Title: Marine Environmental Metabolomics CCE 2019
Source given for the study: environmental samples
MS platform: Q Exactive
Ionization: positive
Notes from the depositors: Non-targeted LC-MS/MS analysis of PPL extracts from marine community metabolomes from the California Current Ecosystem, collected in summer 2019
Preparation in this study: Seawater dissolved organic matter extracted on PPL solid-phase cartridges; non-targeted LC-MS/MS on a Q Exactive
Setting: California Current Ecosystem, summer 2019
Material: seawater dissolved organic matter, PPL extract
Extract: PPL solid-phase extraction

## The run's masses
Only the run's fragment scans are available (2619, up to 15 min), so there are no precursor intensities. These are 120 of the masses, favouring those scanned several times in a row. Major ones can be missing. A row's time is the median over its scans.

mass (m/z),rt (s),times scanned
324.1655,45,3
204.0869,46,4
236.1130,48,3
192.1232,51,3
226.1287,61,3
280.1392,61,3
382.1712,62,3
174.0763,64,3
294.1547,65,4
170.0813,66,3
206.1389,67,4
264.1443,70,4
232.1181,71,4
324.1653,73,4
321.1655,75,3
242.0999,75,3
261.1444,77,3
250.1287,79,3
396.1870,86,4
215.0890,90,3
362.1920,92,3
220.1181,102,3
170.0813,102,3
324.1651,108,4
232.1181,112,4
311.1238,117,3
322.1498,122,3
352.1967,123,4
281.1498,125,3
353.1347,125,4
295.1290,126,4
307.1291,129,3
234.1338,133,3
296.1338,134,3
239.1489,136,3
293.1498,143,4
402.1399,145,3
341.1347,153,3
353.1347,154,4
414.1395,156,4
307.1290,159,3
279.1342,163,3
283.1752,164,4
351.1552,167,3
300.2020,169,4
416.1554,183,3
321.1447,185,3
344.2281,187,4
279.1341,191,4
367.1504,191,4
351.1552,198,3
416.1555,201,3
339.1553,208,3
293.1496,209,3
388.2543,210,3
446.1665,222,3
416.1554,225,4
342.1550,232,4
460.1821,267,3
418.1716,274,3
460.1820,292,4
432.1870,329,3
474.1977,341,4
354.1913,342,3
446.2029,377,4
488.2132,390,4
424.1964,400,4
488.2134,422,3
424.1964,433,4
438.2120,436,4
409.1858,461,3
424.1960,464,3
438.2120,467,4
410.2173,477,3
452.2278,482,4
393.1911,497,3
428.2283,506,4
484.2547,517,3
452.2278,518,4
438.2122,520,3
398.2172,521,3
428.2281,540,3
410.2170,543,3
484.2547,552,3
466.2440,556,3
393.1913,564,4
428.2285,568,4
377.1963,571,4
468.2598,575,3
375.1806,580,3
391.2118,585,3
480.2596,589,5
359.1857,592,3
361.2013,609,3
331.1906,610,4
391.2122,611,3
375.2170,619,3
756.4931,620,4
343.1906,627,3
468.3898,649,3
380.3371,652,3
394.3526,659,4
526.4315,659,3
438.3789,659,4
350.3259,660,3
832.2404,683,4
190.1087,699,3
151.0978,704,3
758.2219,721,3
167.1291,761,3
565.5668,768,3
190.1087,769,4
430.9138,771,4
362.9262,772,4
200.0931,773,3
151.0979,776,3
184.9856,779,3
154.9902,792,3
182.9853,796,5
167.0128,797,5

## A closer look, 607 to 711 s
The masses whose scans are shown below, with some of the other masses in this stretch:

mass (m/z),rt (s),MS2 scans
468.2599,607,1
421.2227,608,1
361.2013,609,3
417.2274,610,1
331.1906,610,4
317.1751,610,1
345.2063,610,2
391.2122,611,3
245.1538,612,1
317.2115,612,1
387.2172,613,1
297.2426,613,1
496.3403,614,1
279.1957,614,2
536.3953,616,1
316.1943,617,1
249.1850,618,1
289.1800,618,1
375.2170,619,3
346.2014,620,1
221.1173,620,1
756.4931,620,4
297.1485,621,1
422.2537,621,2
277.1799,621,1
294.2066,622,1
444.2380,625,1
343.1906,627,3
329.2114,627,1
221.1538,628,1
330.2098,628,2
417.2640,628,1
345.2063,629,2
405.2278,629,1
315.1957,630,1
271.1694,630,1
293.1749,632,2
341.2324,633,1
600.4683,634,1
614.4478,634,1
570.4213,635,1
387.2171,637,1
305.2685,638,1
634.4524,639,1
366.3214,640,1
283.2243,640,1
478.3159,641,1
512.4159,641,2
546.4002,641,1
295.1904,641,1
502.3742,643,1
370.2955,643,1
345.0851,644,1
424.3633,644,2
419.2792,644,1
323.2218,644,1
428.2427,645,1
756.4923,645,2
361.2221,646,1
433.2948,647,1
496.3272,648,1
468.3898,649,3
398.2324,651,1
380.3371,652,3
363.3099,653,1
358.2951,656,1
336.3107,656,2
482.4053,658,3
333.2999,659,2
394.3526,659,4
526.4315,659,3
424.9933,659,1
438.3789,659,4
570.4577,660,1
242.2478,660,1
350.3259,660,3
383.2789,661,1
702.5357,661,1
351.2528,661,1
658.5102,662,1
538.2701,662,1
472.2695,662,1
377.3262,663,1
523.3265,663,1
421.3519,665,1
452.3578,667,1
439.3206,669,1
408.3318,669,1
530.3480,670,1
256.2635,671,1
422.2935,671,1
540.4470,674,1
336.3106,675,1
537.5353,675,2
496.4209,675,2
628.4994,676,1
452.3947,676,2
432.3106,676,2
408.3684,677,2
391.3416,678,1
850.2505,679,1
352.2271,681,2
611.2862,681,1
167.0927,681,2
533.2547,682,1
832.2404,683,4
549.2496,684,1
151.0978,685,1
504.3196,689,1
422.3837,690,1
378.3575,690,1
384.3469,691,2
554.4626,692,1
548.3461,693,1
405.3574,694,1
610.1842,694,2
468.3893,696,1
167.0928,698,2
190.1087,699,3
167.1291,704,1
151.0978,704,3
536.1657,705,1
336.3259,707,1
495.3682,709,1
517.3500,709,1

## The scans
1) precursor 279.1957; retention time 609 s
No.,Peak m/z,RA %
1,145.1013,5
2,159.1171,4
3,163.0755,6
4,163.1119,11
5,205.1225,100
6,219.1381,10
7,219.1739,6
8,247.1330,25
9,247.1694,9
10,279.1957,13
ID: The ion is C17H27O3+. (p = 1.00).
Assigned peaks: 145.1013 C11H13+ | 159.1171 C12H15+ | 163.0755 C10H11O2+ | 163.1119 C11H15O+ | 205.1225 C13H17O2+ (C4H10O lost) | 219.1381 C14H19O2+ (C3H8O lost) | 247.1694 C16H23O2+ (CH4O lost) | 279.1957 C17H27O3+ (precursor)

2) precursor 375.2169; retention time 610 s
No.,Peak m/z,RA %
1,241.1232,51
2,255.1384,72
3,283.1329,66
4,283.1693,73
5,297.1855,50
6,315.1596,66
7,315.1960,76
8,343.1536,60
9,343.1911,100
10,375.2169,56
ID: The ion is C22H31O5+. (p = 1.00).
Assigned peaks: 241.1232 C16H17O2+ | 255.1384 C17H19O2+ | 283.1693 C19H23O2+ (C3H8O3 lost) | 297.1855 C20H25O2+ (C2H6O3 lost) | 315.1596 C19H23O4+ (C3H8O lost) | 315.1960 C20H27O3+ (C2H4O2 lost) | 343.1911 C21H27O4+ (CH4O lost) | 375.2169 C22H31O5+ (precursor)

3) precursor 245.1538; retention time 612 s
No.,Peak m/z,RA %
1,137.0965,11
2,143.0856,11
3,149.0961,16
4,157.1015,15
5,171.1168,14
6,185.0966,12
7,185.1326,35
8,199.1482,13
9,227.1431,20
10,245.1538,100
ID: The ion is C16H21O2+. (p = 1.00).
Assigned peaks: 137.0965 C9H13O+ | 143.0856 C11H11+ | 149.0961 C10H13O+ (C6H8O lost) | 157.1015 C12H13+ (C4H8O2 lost) | 171.1168 C13H15+ (C3H6O2 lost) | 185.0966 C13H13O+ (C3H8O lost) | 185.1326 C14H17+ (C2H4O2 lost) | 199.1482 C15H19+ (CH2O2 lost) | 227.1431 C16H19O+ (H2O lost) | 245.1538 C16H21O2+ (precursor)

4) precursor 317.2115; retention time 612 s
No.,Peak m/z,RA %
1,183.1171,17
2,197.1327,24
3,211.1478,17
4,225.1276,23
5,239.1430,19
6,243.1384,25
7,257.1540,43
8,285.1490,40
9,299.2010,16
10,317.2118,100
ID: The ion is C20H29O3+. (p = 1.00).
Assigned peaks: 183.1171 C14H15+ | 197.1327 C15H17+ | 239.1430 C17H19O+ | 243.1384 C16H19O2+ (C4H10O lost) | 257.1540 C17H21O2+ (C3H8O lost) | 299.2010 C20H27O2+ (H2O lost) | 317.2118 C20H29O3+ (precursor)

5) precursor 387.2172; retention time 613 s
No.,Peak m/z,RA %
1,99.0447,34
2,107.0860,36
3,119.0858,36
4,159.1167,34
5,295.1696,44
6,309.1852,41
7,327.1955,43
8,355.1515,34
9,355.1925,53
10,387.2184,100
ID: The ion is C23H31O5+. (p = 1.00).
Assigned peaks: 99.0447 C5H7O2+ | 107.0860 C8H11+ | 119.0858 C9H11+ | 159.1167 C12H15+ | 295.1696 C20H23O2+ (C3H8O3 lost) | 309.1852 C21H25O2+ (C2H6O3 lost) | 327.1955 C21H27O3+ (C2H4O2 lost) | 355.1925 C22H27O4+ (CH4O lost) | 387.2184 C23H31O5+ (precursor)

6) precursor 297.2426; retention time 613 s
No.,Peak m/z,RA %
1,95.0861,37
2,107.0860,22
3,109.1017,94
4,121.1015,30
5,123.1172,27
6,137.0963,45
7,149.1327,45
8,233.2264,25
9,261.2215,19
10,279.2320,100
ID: The ion is C18H33O3+. (p = 1.00).
Assigned peaks: 95.0861 C7H11+ | 107.0860 C8H11+ | 109.1017 C8H13+ | 121.1015 C9H13+ | 123.1172 C9H15+ | 137.0963 C9H13O+ | 149.1327 C11H17+ | 233.2264 C17H29+ (CH2O2 + H2O lost) | 261.2215 C18H29O+ (2 H2O lost) | 279.2320 C18H31O2+ (H2O lost)

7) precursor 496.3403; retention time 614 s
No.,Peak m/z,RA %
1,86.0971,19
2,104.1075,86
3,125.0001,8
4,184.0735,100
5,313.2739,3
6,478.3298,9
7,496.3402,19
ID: Lipid: LPC 16:0 (C24H50NO7P, [M+H]+). The spectrum gives chain length, not branching or attachment site.
Assigned peaks: 86.0971 C5H12N+ | 104.1075 C5H14NO+ | 125.0001 C2H6O4P+ | 184.0735 C5H15NO4P+ | 478.3298 C24H49NO6P+ (H2O lost) | 496.3402 C24H51NO7P+ (precursor)

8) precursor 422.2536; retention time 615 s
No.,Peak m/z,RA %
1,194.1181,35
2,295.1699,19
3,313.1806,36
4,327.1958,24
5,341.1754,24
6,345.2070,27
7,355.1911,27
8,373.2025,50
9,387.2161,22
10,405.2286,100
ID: The ion is C23H36NO6+. (p = 1.00).
Assigned peaks: 194.1181 C11H16NO2+ | 295.1699 C20H23O2+ | 313.1806 C20H25O3+ | 327.1958 C21H27O3+ | 341.1754 C21H25O4+ | 345.2070 C21H29O4+ (C2H7NO2 lost) | 355.1911 C22H27O4+ | 373.2025 C22H29O5+ | 405.2286 C23H33O6+ (NH3 lost)

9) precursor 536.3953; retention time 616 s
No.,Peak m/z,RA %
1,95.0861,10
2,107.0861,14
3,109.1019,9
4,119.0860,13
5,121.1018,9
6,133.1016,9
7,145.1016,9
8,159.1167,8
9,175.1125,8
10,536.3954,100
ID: The ion is C31H54NO6+. (p = 0.98).
Assigned peaks: 95.0861 C7H11+ | 107.0861 C8H11+ | 109.1019 C8H13+ | 119.0860 C9H11+ | 121.1018 C9H13+ | 133.1016 C10H13+ | 145.1016 C11H13+ | 159.1167 C12H15+ | 175.1125 C12H15O+ | 536.3954 C31H54NO6+ (precursor)

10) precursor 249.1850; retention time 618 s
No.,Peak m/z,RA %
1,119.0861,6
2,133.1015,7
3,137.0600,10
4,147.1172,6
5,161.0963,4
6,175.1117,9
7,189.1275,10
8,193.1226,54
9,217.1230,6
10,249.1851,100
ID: The ion is C16H25O2+. (p = 1.00).
Assigned peaks: 119.0861 C9H11+ | 133.1015 C10H13+ | 137.0600 C8H9O2+ | 147.1172 C11H15+ | 161.0963 C11H13O+ (C5H12O lost) | 175.1117 C12H15O+ (C4H10O lost) | 189.1275 C13H17O+ (C3H8O lost) | 193.1226 C12H17O2+ (C4H8 lost) | 249.1851 C16H25O2+ (precursor)

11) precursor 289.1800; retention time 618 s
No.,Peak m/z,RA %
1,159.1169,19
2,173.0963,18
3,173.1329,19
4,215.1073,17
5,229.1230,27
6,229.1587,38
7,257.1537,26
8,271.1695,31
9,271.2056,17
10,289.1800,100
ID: The ion is C18H25O3+. (p = 0.99).
Assigned peaks: 159.1169 C12H15+ | 173.0963 C12H13O+ | 173.1329 C13H17+ | 215.1073 C14H15O2+ (C4H10O lost) | 229.1230 C15H17O2+ (C3H8O lost) | 229.1587 C16H21O+ (C2H4O2 lost) | 257.1537 C17H21O2+ (CH4O lost) | 271.1695 C18H23O2+ (H2O lost) | 289.1800 C18H25O3+ (precursor)

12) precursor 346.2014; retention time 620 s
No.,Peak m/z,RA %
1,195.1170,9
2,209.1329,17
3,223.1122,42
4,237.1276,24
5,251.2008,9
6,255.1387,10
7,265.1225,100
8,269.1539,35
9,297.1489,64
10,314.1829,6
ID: The ion is C20H28NO4+. (p = 0.99).
Assigned peaks: 195.1170 C15H15+ | 209.1329 C16H17+ | 237.1276 C17H17O+ | 255.1387 C17H19O2+ (C3H9NO2 lost) | 265.1225 C18H17O2+ | 269.1539 C18H21O2+ (C2H7NO2 lost) | 297.1489 C19H21O3+

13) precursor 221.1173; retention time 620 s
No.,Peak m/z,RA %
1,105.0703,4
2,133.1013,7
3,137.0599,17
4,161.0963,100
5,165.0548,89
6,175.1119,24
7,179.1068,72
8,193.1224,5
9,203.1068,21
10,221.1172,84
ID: The ion is C13H17O3+. (p = 1.00).
Assigned peaks: 133.1013 C10H13+ (C3H4O3 lost) | 137.0599 C8H9O2+ (C5H8O lost) | 161.0963 C11H13O+ (C2H4O2 lost) | 165.0548 C9H9O3+ (C4H8 lost) | 175.1119 C12H15O+ (CH2O2 lost) | 179.1068 C11H15O2+ (C2H2O lost) | 193.1224 C12H17O2+ (CO lost) | 203.1068 C13H15O2+ (H2O lost) | 221.1172 C13H17O3+ (precursor)

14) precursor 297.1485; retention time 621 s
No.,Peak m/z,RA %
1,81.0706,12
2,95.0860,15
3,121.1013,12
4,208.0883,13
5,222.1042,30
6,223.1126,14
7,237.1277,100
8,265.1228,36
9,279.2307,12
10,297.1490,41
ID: The ion is C19H21O3+. (p = 1.00).
Assigned peaks: 81.0706 C6H9+ | 95.0860 C7H11+ | 121.1013 C9H13+ | 208.0883 C15H12O+• | 222.1042 C16H14O+• | 223.1126 C16H15O+ (C3H6O2 lost) | 237.1277 C17H17O+ (C2H4O2 lost) | 265.1228 C18H17O2+ (CH4O lost) | 297.1490 C19H21O3+ (precursor)

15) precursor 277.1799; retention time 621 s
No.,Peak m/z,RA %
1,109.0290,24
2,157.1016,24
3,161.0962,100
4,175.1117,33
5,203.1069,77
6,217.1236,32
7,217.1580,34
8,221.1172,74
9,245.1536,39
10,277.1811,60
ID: The ion is C17H25O3+. (p = 1.00).
Assigned peaks: 109.0290 C6H5O2+ | 157.1016 C12H13+ | 161.0962 C11H13O+ | 175.1117 C12H15O+ | 203.1069 C13H15O2+ (C4H10O lost) | 217.1236 C14H17O2+ (C3H8O lost) | 221.1172 C13H17O3+ (C4H8 lost) | 277.1811 C17H25O3+ (precursor)

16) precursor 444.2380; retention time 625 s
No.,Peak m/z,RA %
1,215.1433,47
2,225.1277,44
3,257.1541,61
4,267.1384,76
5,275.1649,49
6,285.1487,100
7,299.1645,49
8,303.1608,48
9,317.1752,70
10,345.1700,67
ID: The ion is C25H34NO6+. (p = 0.97).
Assigned peaks: 215.1433 C15H19O+ | 225.1277 C16H17O+ | 257.1541 C17H21O2+ | 267.1384 C18H19O2+ | 275.1649 C17H23O3+ | 285.1487 C18H21O3+ | 299.1645 C19H23O3+ | 303.1608 C18H23O4+ | 317.1752 C19H25O4+ | 345.1700 C20H25O5+ (C5H9NO lost)

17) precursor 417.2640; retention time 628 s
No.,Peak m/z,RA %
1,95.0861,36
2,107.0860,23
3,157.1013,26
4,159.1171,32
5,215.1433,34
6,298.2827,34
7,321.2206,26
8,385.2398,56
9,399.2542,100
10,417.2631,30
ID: The ion is C25H37O5+. (p = 1.00).
Assigned peaks: 95.0861 C7H11+ | 107.0860 C8H11+ | 157.1013 C12H13+ | 159.1171 C12H15+ | 215.1433 C15H19O+ | 385.2398 C24H33O4+ (CH4O lost) | 399.2542 C25H35O4+ (H2O lost) | 417.2631 C25H37O5+ (precursor)

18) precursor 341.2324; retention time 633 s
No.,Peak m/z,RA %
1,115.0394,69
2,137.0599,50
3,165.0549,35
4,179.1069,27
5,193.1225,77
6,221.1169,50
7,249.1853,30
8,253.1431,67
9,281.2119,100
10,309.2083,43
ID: C19H33O5+; most likely C19H32O5 as [M+H]+. No structure assigned. (p = 0.90).
Assigned peaks: 115.0394 C5H7O3+ | 137.0599 C8H9O2+ | 165.0549 C9H9O3+ | 179.1069 C11H15O2+ | 193.1225 C12H17O2+ | 249.1853 C16H25O2+ (C3H8O3 lost) | 281.2119 C17H29O3+ (C2H4O2 lost) | 309.2083 C18H29O4+ (CH4O lost)

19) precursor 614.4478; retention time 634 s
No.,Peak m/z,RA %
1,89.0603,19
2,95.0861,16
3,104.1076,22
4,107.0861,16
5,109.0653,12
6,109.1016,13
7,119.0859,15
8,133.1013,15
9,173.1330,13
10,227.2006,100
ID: The ion is C30H64NO11+. (p = 0.97).
Assigned peaks: 89.0603 C4H9O2+ | 95.0861 C7H11+ | 107.0861 C8H11+ | 109.0653 C7H9O+ | 109.1016 C8H13+ | 119.0859 C9H11+ | 133.1013 C10H13+ | 173.1330 C13H17+ | 227.2006 C14H27O2+

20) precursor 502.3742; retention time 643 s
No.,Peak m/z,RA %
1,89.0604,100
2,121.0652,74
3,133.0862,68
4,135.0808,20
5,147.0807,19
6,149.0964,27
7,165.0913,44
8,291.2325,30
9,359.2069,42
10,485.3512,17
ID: The ion is C27H52NO7+. (p = 1.00). Likely class: Benzene and substituted derivatives.
Assigned peaks: 121.0652 C8H9O+ | 135.0808 C9H11O+ | 147.0807 C10H11O+ | 149.0964 C10H13O+ | 165.0913 C10H13O2+ | 359.2069 C18H31O7+ | 485.3512 C27H49O7+ (NH3 lost)

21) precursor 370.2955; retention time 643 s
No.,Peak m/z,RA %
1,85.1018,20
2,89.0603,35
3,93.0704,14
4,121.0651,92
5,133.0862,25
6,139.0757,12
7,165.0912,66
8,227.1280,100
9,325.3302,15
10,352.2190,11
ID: C21H40NO4+; most likely C21H36O4 as [M+NH4]+. No structure assigned. (p = 0.96). Likely class: Phenol ethers.
Assigned peaks: 85.1018 C6H13+ | 93.0704 C7H9+ | 121.0651 C8H9O+ | 139.0757 C8H11O2+ | 165.0912 C10H13O2+ | 227.1280 C12H19O4+
Chance of each structure for C21H36O4 [M+NH4]+: 0.29 CCCCCCC(C)(C)c1ccc(OCCOCCOCCO)cc1 | 0.71 none of these

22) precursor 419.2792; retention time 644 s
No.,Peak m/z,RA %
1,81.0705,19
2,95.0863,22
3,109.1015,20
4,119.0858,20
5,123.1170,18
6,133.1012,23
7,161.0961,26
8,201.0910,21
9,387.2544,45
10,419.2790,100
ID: Ion formula probably C25H39O5+. Another ion of the same compound would help confirm this. (p = 0.53).
Assigned peaks: 81.0705 C6H9+ | 95.0863 C7H11+ | 109.1015 C8H13+ | 119.0858 C9H11+ | 123.1170 C9H15+ | 133.1012 C10H13+ | 161.0961 C11H13O+ | 201.0910 C13H13O2+ | 387.2544 C24H35O4+ (CH4O lost) | 419.2790 C25H39O5+ (precursor)

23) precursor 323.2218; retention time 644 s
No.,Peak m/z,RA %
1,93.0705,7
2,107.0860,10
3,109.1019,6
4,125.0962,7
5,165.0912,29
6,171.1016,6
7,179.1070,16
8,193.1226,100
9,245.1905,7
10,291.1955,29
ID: C19H31O4+; most likely C19H30O4 as [M+H]+. No structure assigned. (p = 0.94).
Assigned peaks: 93.0705 C7H9+ | 107.0860 C8H11+ | 109.1019 C8H13+ | 125.0962 C8H13O+ | 165.0912 C10H13O2+ | 171.1016 C9H15O3+ | 179.1070 C11H15O2+ | 193.1226 C12H17O2+ | 245.1905 C17H25O+ (C2H6O3 lost) | 291.1955 C18H27O3+ (CH4O lost)

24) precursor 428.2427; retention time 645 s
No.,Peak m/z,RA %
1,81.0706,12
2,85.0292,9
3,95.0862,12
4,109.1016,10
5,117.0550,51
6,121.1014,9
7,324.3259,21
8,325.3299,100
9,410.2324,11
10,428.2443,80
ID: Fragments with one fitting formula: 121.1014 C9H13+, 117.0550 C5H9O3+, 109.1016 C8H13+, 95.0862 C7H11+, 85.0292 C4H5O2+, 81.0706 C6H9+.

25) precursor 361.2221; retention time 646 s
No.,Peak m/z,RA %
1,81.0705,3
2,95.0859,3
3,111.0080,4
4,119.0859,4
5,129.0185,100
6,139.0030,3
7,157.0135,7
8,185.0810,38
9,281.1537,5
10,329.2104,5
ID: [M+H]+ of C18H32O7: Tributyl citrate, CCCCOC(=O)CC(O)(CC(=O)OCCCC)C(=O)OCCCC, or an isomer much like it. (p = 0.97). Likely class: Carboxylic acids and derivatives.
Assigned peaks: 111.0080 C5H3O3+ | 129.0185 C5H5O4+ | 157.0135 C6H5O5+ | 185.0810 C9H13O4+
Chance of each structure for C18H32O7 [M+H]+: 0.29 Tributyl citrate, CCCCOC(=O)CC(O)(CC(=O)OCCCC)C(=O)OCCCC | 0.04 tris(2-methylpropyl) 2-hydroxypropane-1,2,3-tricarboxylate, CC(C)COC(=O)CC(O)(CC(=O)OCC(C)C)C(=O)OCC(C)C | 0.67 none of these

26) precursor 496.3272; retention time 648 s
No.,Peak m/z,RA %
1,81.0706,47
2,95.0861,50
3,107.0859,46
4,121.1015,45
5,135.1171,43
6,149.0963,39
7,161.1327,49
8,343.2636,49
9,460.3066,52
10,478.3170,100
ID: The ion is C27H46NO7+. (p = 0.98).
Assigned peaks: 81.0706 C6H9+ | 95.0861 C7H11+ | 107.0859 C8H11+ | 121.1015 C9H13+ | 135.1171 C10H15+ | 149.0963 C10H13O+ | 161.1327 C12H17+ | 343.2636 C23H35O2+ | 460.3066 C27H42NO5+ (2 H2O lost) | 478.3170 C27H44NO6+ (H2O lost)

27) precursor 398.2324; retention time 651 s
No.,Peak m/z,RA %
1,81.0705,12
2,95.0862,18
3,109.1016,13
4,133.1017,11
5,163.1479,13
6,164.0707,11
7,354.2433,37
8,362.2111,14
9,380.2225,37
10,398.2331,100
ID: The ion is C24H32NO4+. (p = 0.99).
Assigned peaks: 81.0705 C6H9+ | 95.0862 C7H11+ | 109.1016 C8H13+ | 133.1017 C10H13+ | 163.1479 C12H19+ | 164.0707 C9H10NO2+ | 354.2433 C23H32NO2+ (CO2 lost) | 380.2225 C24H30NO3+ (H2O lost) | 398.2331 C24H32NO4+ (precursor)

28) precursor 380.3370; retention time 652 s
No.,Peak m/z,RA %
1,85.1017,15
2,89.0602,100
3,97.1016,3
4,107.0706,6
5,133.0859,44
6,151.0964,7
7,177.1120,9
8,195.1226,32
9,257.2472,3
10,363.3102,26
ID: [M+NH4]+ of C20H42O5; probably 3,6,9,12-Tetraoxatetracosan-1-ol, CCCCCCCCCCCCOCCOCCOCCOCCO or a near isomer. (p = 0.83). Likely class: Organooxygen compounds.
Assigned peaks: 85.1017 C6H13+ | 107.0706 C4H11O3+ | 151.0964 C6H15O4+ | 195.1226 C8H19O5+

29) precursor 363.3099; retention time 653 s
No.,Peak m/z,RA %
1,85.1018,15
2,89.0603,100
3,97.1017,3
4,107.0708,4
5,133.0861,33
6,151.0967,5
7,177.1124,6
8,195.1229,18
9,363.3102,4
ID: Appears at about the same time as scan 28, and the two masses fit one molecule, C20H42O5, as [M+NH4]+ there and [M+H]+ here. Tentatively 3,6,9,12-Tetraoxatetracosan-1-ol, CCCCCCCCCCCCOCCOCCOCCOCCO or a related isomer (C20H42O5, [M+H]+). (p = 0.58). Likely class: Organooxygen compounds.
Assigned peaks: 85.1018 C6H13+ | 107.0708 C4H11O3+ | 151.0967 C6H15O4+ | 195.1229 C8H19O5+ | 363.3102 C20H43O5+ (precursor)
Chance of each structure for C20H42O5 [M+H]+: 0.30 3,6,9,12-Tetraoxatetracosan-1-ol, CCCCCCCCCCCCOCCOCCOCCOCCO | 0.03 2-[2-[2-[2-(3-methylundecoxy)ethoxy]ethoxy]ethoxy]ethanol, CCCCCCCCC(C)CCOCCOCCOCCOCCO | 0.67 none of these

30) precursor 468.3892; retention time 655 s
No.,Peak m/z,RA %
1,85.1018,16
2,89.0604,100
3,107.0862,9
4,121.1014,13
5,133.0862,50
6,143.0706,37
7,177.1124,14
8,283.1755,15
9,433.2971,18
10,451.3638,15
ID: Tentatively Hexaethylene glycol monododecyl ether, CCCCCCCCCCCCOCCOCCOCCOCCOCCOCCO or a related isomer (C24H50O7, [M+NH4]+). (p = 0.51).
Assigned peaks: 85.1018 C6H13+ | 107.0862 C8H11+ | 121.1014 C9H13+ | 143.0706 C7H11O3+ | 283.1755 C12H27O7+ | 451.3638 C24H51O7+ (NH3 lost)
Chance of each structure for C24H50O7 [M+NH4]+: 0.22 Hexaethylene glycol monododecyl ether, CCCCCCCCCCCCOCCOCCOCCOCCOCCOCCO | 0.78 none of these

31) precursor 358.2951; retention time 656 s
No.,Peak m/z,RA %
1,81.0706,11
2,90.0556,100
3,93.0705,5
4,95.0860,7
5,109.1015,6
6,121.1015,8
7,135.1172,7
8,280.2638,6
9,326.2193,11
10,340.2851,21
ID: The ion is C20H40NO4+. (p = 1.00). Likely class: Carboxylic acids and derivatives.
Assigned peaks: 81.0706 C6H9+ | 90.0556 C3H8NO2+ | 93.0705 C7H9+ | 95.0860 C7H11+ | 109.1015 C8H13+ | 121.1015 C9H13+ | 135.1172 C10H15+ | 280.2638 C18H34NO+ (C2H6O3 lost) | 340.2851 C20H38NO3+ (H2O lost)

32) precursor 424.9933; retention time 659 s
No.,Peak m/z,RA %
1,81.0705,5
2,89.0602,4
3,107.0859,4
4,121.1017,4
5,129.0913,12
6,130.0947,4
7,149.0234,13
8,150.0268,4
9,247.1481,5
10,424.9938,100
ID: Fragments with one fitting formula: 129.0913 C7H13O2+, 121.1017 C9H13+, 107.0859 C8H11+, 89.0602 C4H9O2+, 81.0705 C6H9+. Often a marker: 89.0602 (polyethylene glycol unit); isomers are possible.

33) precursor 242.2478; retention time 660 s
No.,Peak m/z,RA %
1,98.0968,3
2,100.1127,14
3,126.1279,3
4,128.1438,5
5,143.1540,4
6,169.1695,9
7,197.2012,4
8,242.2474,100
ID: C15H32NO+; most likely C15H31NO as [M+H]+. No structure assigned. (p = 0.78).
Assigned peaks: 98.0968 C6H12N+ | 100.1127 C6H14N+ | 126.1279 C8H16N+ | 128.1438 C8H18N+ | 242.2474 C15H32NO+ (precursor)

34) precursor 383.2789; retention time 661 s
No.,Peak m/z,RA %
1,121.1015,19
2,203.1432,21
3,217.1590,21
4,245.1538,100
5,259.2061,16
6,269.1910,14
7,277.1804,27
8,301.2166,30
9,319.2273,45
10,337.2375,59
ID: C22H39O5+; most likely C22H38O5 as [M+H]+. No structure assigned. (p = 0.85).
Assigned peaks: 121.1015 C9H13+ | 203.1432 C14H19O+ | 269.1910 C19H25O+ | 301.2166 C20H29O2+ | 319.2273 C20H31O3+ | 337.2375 C20H33O4+ (C2H6O lost)

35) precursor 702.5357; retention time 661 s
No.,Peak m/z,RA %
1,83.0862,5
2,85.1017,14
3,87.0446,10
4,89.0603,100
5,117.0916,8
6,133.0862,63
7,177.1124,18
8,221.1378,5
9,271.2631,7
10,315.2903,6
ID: C35H76NO12+; most likely C35H72O12 as [M+NH4]+. No structure assigned. (p = 0.79).
Assigned peaks: 83.0862 C6H11+ | 85.1017 C6H13+ | 87.0446 C4H7O2+ | 89.0603 C4H9O2+ | 117.0916 C6H13O2+ | 133.0862 C6H13O3+ | 177.1124 C8H17O4+ | 315.2903 C19H39O3+
Chance of each structure for C35H72O12 [M+NH4]+: 0.47 CCCCCCCCCCCCCOCCOCCOCCOCCOCCOCCOCCOCCOCCOCCOCCO | 0.04 CC(C)CCCCCCCCCCOCCOCCOCCOCCOCCOCCOCCOCCOCCOCCOCCO | 0.49 none of these

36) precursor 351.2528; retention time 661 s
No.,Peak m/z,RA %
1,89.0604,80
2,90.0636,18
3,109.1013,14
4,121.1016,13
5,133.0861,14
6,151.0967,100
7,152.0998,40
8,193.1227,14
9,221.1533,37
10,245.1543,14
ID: Ion formula probably C21H35O4+. Another ion of the same compound would help confirm this. (p = 0.76).
Assigned peaks: 109.1013 C8H13+ | 121.1016 C9H13+ | 151.0967 C6H15O4+ | 193.1227 C12H17O2+

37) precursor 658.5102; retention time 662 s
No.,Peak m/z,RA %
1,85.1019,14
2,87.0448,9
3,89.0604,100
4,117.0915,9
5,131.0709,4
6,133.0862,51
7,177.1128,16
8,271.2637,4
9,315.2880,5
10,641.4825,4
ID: Tentatively C13-Alcohol-10-ethoxylate, CCCCCCCCCCCCCOCCOCCOCCOCCOCCOCCOCCOCCOCCOCCO or a related isomer (C33H68O11, [M+NH4]+). (p = 0.52). Likely class: Organooxygen compounds.
Assigned peaks: 85.1019 C6H13+ | 87.0448 C4H7O2+ | 89.0604 C4H9O2+ | 117.0915 C6H13O2+ | 133.0862 C6H13O3+ | 177.1128 C8H17O4+ | 271.2637 C17H35O2+
Chance of each structure for C33H68O11 [M+NH4]+: 0.41 C13-Alcohol-10-ethoxylate, CCCCCCCCCCCCCOCCOCCOCCOCCOCCOCCOCCOCCOCCOCCO | 0.05 CC(C)CCCCCCCCCCOCCOCCOCCOCCOCCOCCOCCOCCOCCOCCO | 0.54 none of these

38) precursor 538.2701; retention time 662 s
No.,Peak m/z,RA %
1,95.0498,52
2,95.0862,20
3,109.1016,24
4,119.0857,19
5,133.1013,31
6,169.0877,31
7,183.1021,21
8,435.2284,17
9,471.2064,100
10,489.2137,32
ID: Fragments with one fitting formula: 133.1013 C10H13+, 119.0857 C9H11+, 109.1016 C8H13+, 95.0862 C7H11+, 95.0498 C6H7O+.

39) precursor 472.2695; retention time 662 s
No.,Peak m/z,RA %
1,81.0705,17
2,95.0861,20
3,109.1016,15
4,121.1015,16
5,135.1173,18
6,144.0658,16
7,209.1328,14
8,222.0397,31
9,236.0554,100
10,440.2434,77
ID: C27H38NO6+; most likely C27H37NO6 as [M+H]+. No structure assigned. (p = 0.86).
Assigned peaks: 81.0705 C6H9+ | 95.0861 C7H11+ | 109.1016 C8H13+ | 121.1015 C9H13+ | 135.1173 C10H15+ | 144.0658 C6H10NO3+ | 209.1328 C16H17+ | 222.0397 C10H8NO5+ | 236.0554 C11H10NO5+ | 440.2434 C26H34NO5+ (CH4O lost)

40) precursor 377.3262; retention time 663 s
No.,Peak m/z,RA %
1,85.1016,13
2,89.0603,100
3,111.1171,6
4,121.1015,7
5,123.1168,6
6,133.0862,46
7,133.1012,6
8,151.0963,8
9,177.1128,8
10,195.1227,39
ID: Tentatively 2-[2-[2-(2-tridecoxyethoxy)ethoxy]ethoxy]ethanol, CCCCCCCCCCCCCOCCOCCOCCOCCO or a related isomer (C21H44O5, [M+H]+). (p = 0.60). Likely class: Organooxygen compounds.
Assigned peaks: 85.1016 C6H13+ | 111.1171 C8H15+ | 121.1015 C9H13+ | 123.1168 C9H15+ | 133.1012 C10H13+ | 151.0963 C6H15O4+ | 195.1227 C8H19O5+

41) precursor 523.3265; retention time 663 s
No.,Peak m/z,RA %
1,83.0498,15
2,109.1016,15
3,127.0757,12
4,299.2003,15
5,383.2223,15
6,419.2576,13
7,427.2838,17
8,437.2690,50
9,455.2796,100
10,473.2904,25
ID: C29H47O8+; most likely C29H46O8 as [M+H]+. No structure assigned. (p = 0.89).
Assigned peaks: 83.0498 C5H7O+ | 109.1016 C8H13+ | 127.0757 C7H11O2+ | 437.2690 C28H37O4+ | 455.2796 C28H39O5+ | 473.2904 C28H41O6+

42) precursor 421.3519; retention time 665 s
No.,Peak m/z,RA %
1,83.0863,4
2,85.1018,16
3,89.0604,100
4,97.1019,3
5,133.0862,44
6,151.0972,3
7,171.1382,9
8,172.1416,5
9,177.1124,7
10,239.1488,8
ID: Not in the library, but it fragments like Laureth-5 (CCCCCCCCCCCCOCCOCCOCCOCCOCCO) offset by +14.0157 = +CH2. (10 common, 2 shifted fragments) Formula C23H48O6, [M+H]+. The formula is firmer than the structure.
Assigned peaks: 83.0863 C6H11+ | 85.1018 C6H13+ | 97.1019 C7H13+ | 151.0972 C6H15O4+

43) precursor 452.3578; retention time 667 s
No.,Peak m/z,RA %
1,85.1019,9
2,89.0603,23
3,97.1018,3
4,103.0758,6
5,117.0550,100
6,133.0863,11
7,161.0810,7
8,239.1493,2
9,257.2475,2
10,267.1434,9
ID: Tentatively CCCCCCCCCCCCOCCOCCOCCOCCOCC(=O)OC or a related isomer (C23H46O7, [M+NH4]+). (p = 0.61). Likely class: Carboxylic acids and derivatives.
Assigned peaks: 85.1019 C6H13+ | 89.0603 C4H9O2+ | 103.0758 C5H11O2+ | 117.0550 C5H9O3+ | 133.0863 C6H13O3+ | 161.0810 C7H13O4+

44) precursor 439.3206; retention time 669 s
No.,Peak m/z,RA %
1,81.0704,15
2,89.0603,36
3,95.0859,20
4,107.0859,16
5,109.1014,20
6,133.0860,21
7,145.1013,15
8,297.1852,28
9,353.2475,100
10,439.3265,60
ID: Fragments with one fitting formula: 145.1013 C11H13+, 109.1014 C8H13+, 107.0859 C8H11+, 95.0859 C7H11+, 89.0603 C4H9O2+, 81.0704 C6H9+. Often a marker: 89.0603 (polyethylene glycol unit); isomers are possible.

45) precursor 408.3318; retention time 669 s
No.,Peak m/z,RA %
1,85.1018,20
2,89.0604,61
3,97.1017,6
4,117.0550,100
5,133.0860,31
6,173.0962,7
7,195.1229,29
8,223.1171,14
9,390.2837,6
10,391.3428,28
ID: Tentatively methyl 2-[2-[2-(2-dodecoxyethoxy)ethoxy]ethoxy]acetate, CCCCCCCCCCCCOCCOCCOCCOCC(=O)OC or a related isomer (C21H42O6, [M+NH4]+). (p = 0.66). Likely class: Carboxylic acids and derivatives.
Assigned peaks: 85.1018 C6H13+ | 97.1017 C7H13+ | 117.0550 C5H9O3+ | 173.0962 C12H13O+ | 195.1229 C8H19O5+

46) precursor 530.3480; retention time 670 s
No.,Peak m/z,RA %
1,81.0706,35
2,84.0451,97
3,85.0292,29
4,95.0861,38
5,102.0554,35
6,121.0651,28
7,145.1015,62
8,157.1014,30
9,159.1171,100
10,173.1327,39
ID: The ion is C31H48NO6+. (p = 0.99).
Assigned peaks: 81.0706 C6H9+ | 84.0451 C4H6NO+ | 85.0292 C4H5O2+ | 95.0861 C7H11+ | 102.0554 C4H8NO2+ | 121.0651 C8H9O+ | 145.1015 C11H13+ | 157.1014 C12H13+ | 159.1171 C12H15+ | 173.1327 C13H17+

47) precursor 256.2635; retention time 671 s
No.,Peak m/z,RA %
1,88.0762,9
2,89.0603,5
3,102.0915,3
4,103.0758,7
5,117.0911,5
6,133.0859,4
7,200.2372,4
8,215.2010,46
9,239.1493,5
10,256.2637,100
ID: Ion formula probably C16H34NO+.

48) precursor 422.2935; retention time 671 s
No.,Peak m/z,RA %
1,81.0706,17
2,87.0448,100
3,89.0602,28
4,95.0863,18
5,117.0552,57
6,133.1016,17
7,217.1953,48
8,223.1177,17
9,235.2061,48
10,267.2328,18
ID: C21H44NO5S+; most likely C21H40O5S as [M+NH4]+. No structure assigned. This scan alone may not settle the call. (p = 0.73).
Assigned peaks: 81.0706 C6H9+ | 87.0448 C4H7O2+ | 95.0863 C7H11+ | 117.0552 C5H9O3+ | 133.1016 C10H13+ | 217.1953 C16H25+ | 267.2328 C17H31O2+

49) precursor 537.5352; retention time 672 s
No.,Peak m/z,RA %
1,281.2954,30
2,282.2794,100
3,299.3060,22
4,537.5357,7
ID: [M+H]+ of C34H68N2O2; probably N-[2-(hexadecanoylamino)ethyl]hexadecanamide, CCCCCCCCCCCCCCCC(=O)NCCNC(=O)CCCCCCCCCCCCCCC or a near isomer. (p = 0.73). Likely class: Fatty Acyls.
Assigned peaks: 281.2954 C18H37N2+ | 282.2794 C18H36NO+ | 299.3060 C18H39N2O+ | 537.5357 C34H69N2O2+ (precursor)

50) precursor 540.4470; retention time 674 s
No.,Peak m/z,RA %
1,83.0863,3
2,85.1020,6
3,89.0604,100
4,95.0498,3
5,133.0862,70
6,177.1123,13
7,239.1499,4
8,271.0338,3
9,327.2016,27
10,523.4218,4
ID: Tentatively CCCCCCCCCCCCCCOCCOCCOCCOCCOCCOCCOCCO or a related isomer (C28H58O8, [M+NH4]+). (p = 0.60). Likely class: Organooxygen compounds.
Assigned peaks: 85.1020 C6H13+ | 239.1499 C10H23O6+ | 327.2016 C14H31O8+ | 523.4218 C28H59O8+ (NH3 lost)

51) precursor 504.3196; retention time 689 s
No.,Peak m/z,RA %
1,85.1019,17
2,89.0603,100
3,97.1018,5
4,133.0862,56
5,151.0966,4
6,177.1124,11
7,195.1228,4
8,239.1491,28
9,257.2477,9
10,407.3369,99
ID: [M+NH4]+ of C22H46O9S; probably C12-alkyl-5-ethoxy-sulfate, CCCCCCCCCCCCOCCOCCOCCOCCOCCOS(=O)(=O)O or a near isomer. (p = 0.74). Likely class: Organic sulfuric acids and derivatives.
Assigned peaks: 85.1019 C6H13+ | 89.0603 C4H9O2+ | 97.1018 C7H13+ | 133.0862 C6H13O3+ | 151.0966 C6H15O4+ | 177.1124 C8H17O4+ | 195.1228 C8H19O5+ | 239.1491 C10H23O6+ | 257.2477 C16H33O2+ | 407.3369 C22H47O6+ (H3NO3S lost)

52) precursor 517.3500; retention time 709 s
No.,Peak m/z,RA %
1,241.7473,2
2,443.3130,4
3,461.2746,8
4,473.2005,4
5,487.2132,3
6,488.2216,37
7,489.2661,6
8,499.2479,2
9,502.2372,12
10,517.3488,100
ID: The ion is C29H50NaO6+. Another ion of the same compound would help confirm this.

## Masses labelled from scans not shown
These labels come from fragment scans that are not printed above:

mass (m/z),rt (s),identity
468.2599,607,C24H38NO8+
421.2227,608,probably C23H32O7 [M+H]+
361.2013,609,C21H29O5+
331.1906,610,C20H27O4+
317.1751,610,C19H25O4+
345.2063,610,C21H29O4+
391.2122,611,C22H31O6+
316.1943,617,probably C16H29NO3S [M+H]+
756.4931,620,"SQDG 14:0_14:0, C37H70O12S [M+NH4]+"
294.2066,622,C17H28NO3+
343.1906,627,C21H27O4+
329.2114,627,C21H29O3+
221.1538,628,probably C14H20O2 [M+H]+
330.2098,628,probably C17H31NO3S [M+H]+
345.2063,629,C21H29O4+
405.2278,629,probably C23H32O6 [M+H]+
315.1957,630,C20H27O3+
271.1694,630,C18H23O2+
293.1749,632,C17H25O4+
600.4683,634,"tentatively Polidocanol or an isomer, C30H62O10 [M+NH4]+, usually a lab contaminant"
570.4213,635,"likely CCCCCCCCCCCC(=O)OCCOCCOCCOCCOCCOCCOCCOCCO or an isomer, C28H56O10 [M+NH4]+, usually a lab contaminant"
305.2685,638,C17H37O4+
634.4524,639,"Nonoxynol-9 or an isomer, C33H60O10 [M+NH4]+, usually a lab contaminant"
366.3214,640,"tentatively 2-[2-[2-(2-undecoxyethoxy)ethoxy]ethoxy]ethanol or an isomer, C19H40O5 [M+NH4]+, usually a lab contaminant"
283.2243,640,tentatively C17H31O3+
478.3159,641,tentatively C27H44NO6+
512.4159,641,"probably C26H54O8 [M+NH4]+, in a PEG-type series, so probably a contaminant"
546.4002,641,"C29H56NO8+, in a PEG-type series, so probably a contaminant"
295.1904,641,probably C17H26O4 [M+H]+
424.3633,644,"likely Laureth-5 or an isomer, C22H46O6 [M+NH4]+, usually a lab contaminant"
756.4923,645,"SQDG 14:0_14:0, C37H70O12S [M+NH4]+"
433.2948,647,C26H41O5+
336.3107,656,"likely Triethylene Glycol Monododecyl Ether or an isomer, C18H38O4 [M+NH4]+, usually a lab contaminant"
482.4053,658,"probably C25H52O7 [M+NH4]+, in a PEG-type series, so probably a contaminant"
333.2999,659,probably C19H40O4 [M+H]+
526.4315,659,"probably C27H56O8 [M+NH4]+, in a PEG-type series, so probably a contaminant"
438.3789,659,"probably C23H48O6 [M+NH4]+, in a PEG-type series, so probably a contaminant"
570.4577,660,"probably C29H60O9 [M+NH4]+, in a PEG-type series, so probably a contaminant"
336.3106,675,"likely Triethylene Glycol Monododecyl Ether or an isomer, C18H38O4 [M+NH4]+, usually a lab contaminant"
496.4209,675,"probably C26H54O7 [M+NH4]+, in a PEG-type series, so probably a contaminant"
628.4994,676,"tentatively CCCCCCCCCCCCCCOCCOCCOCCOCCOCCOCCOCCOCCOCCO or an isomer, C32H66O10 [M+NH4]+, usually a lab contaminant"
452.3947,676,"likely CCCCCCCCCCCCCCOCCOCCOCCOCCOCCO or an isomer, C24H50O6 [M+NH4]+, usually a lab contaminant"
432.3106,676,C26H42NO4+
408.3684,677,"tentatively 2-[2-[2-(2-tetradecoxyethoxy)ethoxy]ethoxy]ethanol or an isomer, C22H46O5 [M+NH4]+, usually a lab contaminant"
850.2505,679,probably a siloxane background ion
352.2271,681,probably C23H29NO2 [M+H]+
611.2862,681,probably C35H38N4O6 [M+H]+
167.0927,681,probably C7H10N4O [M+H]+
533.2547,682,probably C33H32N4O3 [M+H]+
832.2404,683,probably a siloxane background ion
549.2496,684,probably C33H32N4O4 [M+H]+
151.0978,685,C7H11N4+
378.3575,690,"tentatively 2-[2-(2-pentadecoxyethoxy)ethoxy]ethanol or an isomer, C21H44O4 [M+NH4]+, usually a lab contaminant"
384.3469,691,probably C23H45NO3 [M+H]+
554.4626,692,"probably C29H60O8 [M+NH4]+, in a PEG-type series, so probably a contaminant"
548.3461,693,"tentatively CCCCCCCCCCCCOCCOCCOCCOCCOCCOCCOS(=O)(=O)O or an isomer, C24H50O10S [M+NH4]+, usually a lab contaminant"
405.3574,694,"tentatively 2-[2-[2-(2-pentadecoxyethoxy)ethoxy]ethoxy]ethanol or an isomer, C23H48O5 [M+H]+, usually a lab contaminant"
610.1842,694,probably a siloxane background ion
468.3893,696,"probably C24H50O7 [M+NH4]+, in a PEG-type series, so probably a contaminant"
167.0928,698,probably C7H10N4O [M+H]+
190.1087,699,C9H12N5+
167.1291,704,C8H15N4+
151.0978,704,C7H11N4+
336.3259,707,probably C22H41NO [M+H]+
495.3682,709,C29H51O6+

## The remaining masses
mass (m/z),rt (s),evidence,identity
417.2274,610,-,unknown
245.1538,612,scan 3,C16H21O2+
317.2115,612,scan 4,C20H29O3+
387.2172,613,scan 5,C23H31O5+
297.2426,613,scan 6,C18H33O3+
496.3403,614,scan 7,"LPC 16:0, C24H50NO7P [M+H]+"
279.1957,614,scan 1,C17H27O3+
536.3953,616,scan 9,C31H54NO6+
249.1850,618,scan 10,C16H25O2+
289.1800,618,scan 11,C18H25O3+
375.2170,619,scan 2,C22H31O5+
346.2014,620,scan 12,C20H28NO4+
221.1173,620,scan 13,C13H17O3+
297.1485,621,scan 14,C19H21O3+
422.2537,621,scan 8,C23H36NO6+
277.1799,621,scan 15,C17H25O3+
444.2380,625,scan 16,C25H34NO6+
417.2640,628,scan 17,C25H37O5+
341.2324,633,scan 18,probably C19H32O5 [M+H]+
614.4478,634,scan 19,C30H64NO11+
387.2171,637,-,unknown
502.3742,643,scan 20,"C27H52NO7+, in a PEG-type series, so probably a contaminant"
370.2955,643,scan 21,"probably C21H36O4 [M+NH4]+, in a PEG-type series, so probably a contaminant"
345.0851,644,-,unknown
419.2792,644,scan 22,tentatively C25H39O5+
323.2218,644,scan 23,probably C19H30O4 [M+H]+
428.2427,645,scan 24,unknown
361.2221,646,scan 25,"Tributyl citrate or an isomer, C18H32O7 [M+H]+, usually a lab contaminant"
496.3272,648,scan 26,C27H46NO7+
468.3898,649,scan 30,"tentatively Hexaethylene glycol monododecyl ether or an isomer, C24H50O7 [M+NH4]+, usually a lab contaminant"
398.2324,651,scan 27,C24H32NO4+
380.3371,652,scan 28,"likely 3,6,9,12-Tetraoxatetracosan-1-ol or an isomer, C20H42O5 [M+NH4]+, usually a lab contaminant"
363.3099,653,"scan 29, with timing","probably [M+H]+ of the molecule that gives 380.3371 (likely 3,6,9,12-Tetraoxatetracosan-1-ol or an isomer), usually a lab contaminant"
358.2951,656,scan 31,C20H40NO4+
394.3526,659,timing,"probably [M+NH4]+ of the molecule that gives 377.3262 (C21H44O5), usually a lab contaminant"
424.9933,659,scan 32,unknown
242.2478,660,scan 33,probably C15H31NO [M+H]+
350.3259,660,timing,probably [M+NH4]+ of the molecule that gives 333.2999 (C19H40O4)
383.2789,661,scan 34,probably C22H38O5 [M+H]+
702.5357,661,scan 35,probably C35H72O12 [M+NH4]+
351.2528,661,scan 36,tentatively C21H35O4+
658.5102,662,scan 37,"tentatively C13-Alcohol-10-ethoxylate or an isomer, C33H68O11 [M+NH4]+, usually a lab contaminant"
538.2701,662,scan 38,unknown
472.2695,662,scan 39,probably C27H37NO6 [M+H]+
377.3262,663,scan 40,"tentatively 2-[2-[2-(2-tridecoxyethoxy)ethoxy]ethoxy]ethanol or an isomer, C21H44O5 [M+H]+, usually a lab contaminant"
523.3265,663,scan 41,probably C29H46O8 [M+H]+
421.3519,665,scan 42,probably C23H48O6 [M+H]+
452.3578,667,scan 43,"tentatively CCCCCCCCCCCCOCCOCCOCCOCCOCC(=O)OC or an isomer, C23H46O7 [M+NH4]+, usually a lab contaminant"
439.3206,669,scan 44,unknown
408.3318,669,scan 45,"tentatively methyl 2-[2-[2-(2-dodecoxyethoxy)ethoxy]ethoxy]acetate or an isomer, C21H42O6 [M+NH4]+, usually a lab contaminant"
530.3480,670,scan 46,C31H48NO6+
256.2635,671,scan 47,tentatively C16H34NO+
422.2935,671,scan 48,probably C21H40O5S [M+NH4]+
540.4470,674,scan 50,"tentatively CCCCCCCCCCCCCCOCCOCCOCCOCCOCCOCCOCCO or an isomer, C28H58O8 [M+NH4]+, usually a lab contaminant"
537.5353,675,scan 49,"likely N-[2-(hexadecanoylamino)ethyl]hexadecanamide or an isomer, C34H68N2O2 [M+H]+, usually a lab contaminant"
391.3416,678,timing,"probably [M+H]+ of the molecule that gives 408.3684 (C22H46O5), usually a lab contaminant"
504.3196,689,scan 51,"likely C12-alkyl-5-ethoxy-sulfate or an isomer, C22H46O9S [M+NH4]+, usually a lab contaminant"
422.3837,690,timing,"probably [M+NH4]+ of the molecule that gives 405.3574 (C23H48O5), usually a lab contaminant"
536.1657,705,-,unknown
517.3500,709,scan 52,probably C29H50NaO6+

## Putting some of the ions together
- At 652 s, 2 masses probably come from one molecule, likely 3,6,9,12-Tetraoxatetracosan-1-ol or an isomer (C20H42O5), usually a lab contaminant: 380.3371 [M+NH4]+ and 363.3099 [M+H]+.
- At 659 s, 2 masses probably come from one molecule, C19H40O4: 333.2999 [M+H]+ and 350.3259 [M+NH4]+.
- At 663 s, 2 masses probably come from one molecule, tentatively 2-[2-[2-(2-tridecoxyethoxy)ethoxy]ethoxy]ethanol or an isomer (C21H44O5), usually a lab contaminant: 377.3262 [M+H]+ and 394.3526 [M+NH4]+.
- At 677 s, 2 masses probably come from one molecule, tentatively 2-[2-[2-(2-tetradecoxyethoxy)ethoxy]ethoxy]ethanol or an isomer (C22H46O5), usually a lab contaminant: 408.3684 [M+NH4]+ and 391.3416 [M+H]+.
- At 694 s, 2 masses probably come from one molecule, tentatively 2-[2-[2-(2-pentadecoxyethoxy)ethoxy]ethoxy]ethanol or an isomer (C23H48O5), usually a lab contaminant: 405.3574 [M+H]+ and 422.3837 [M+NH4]+.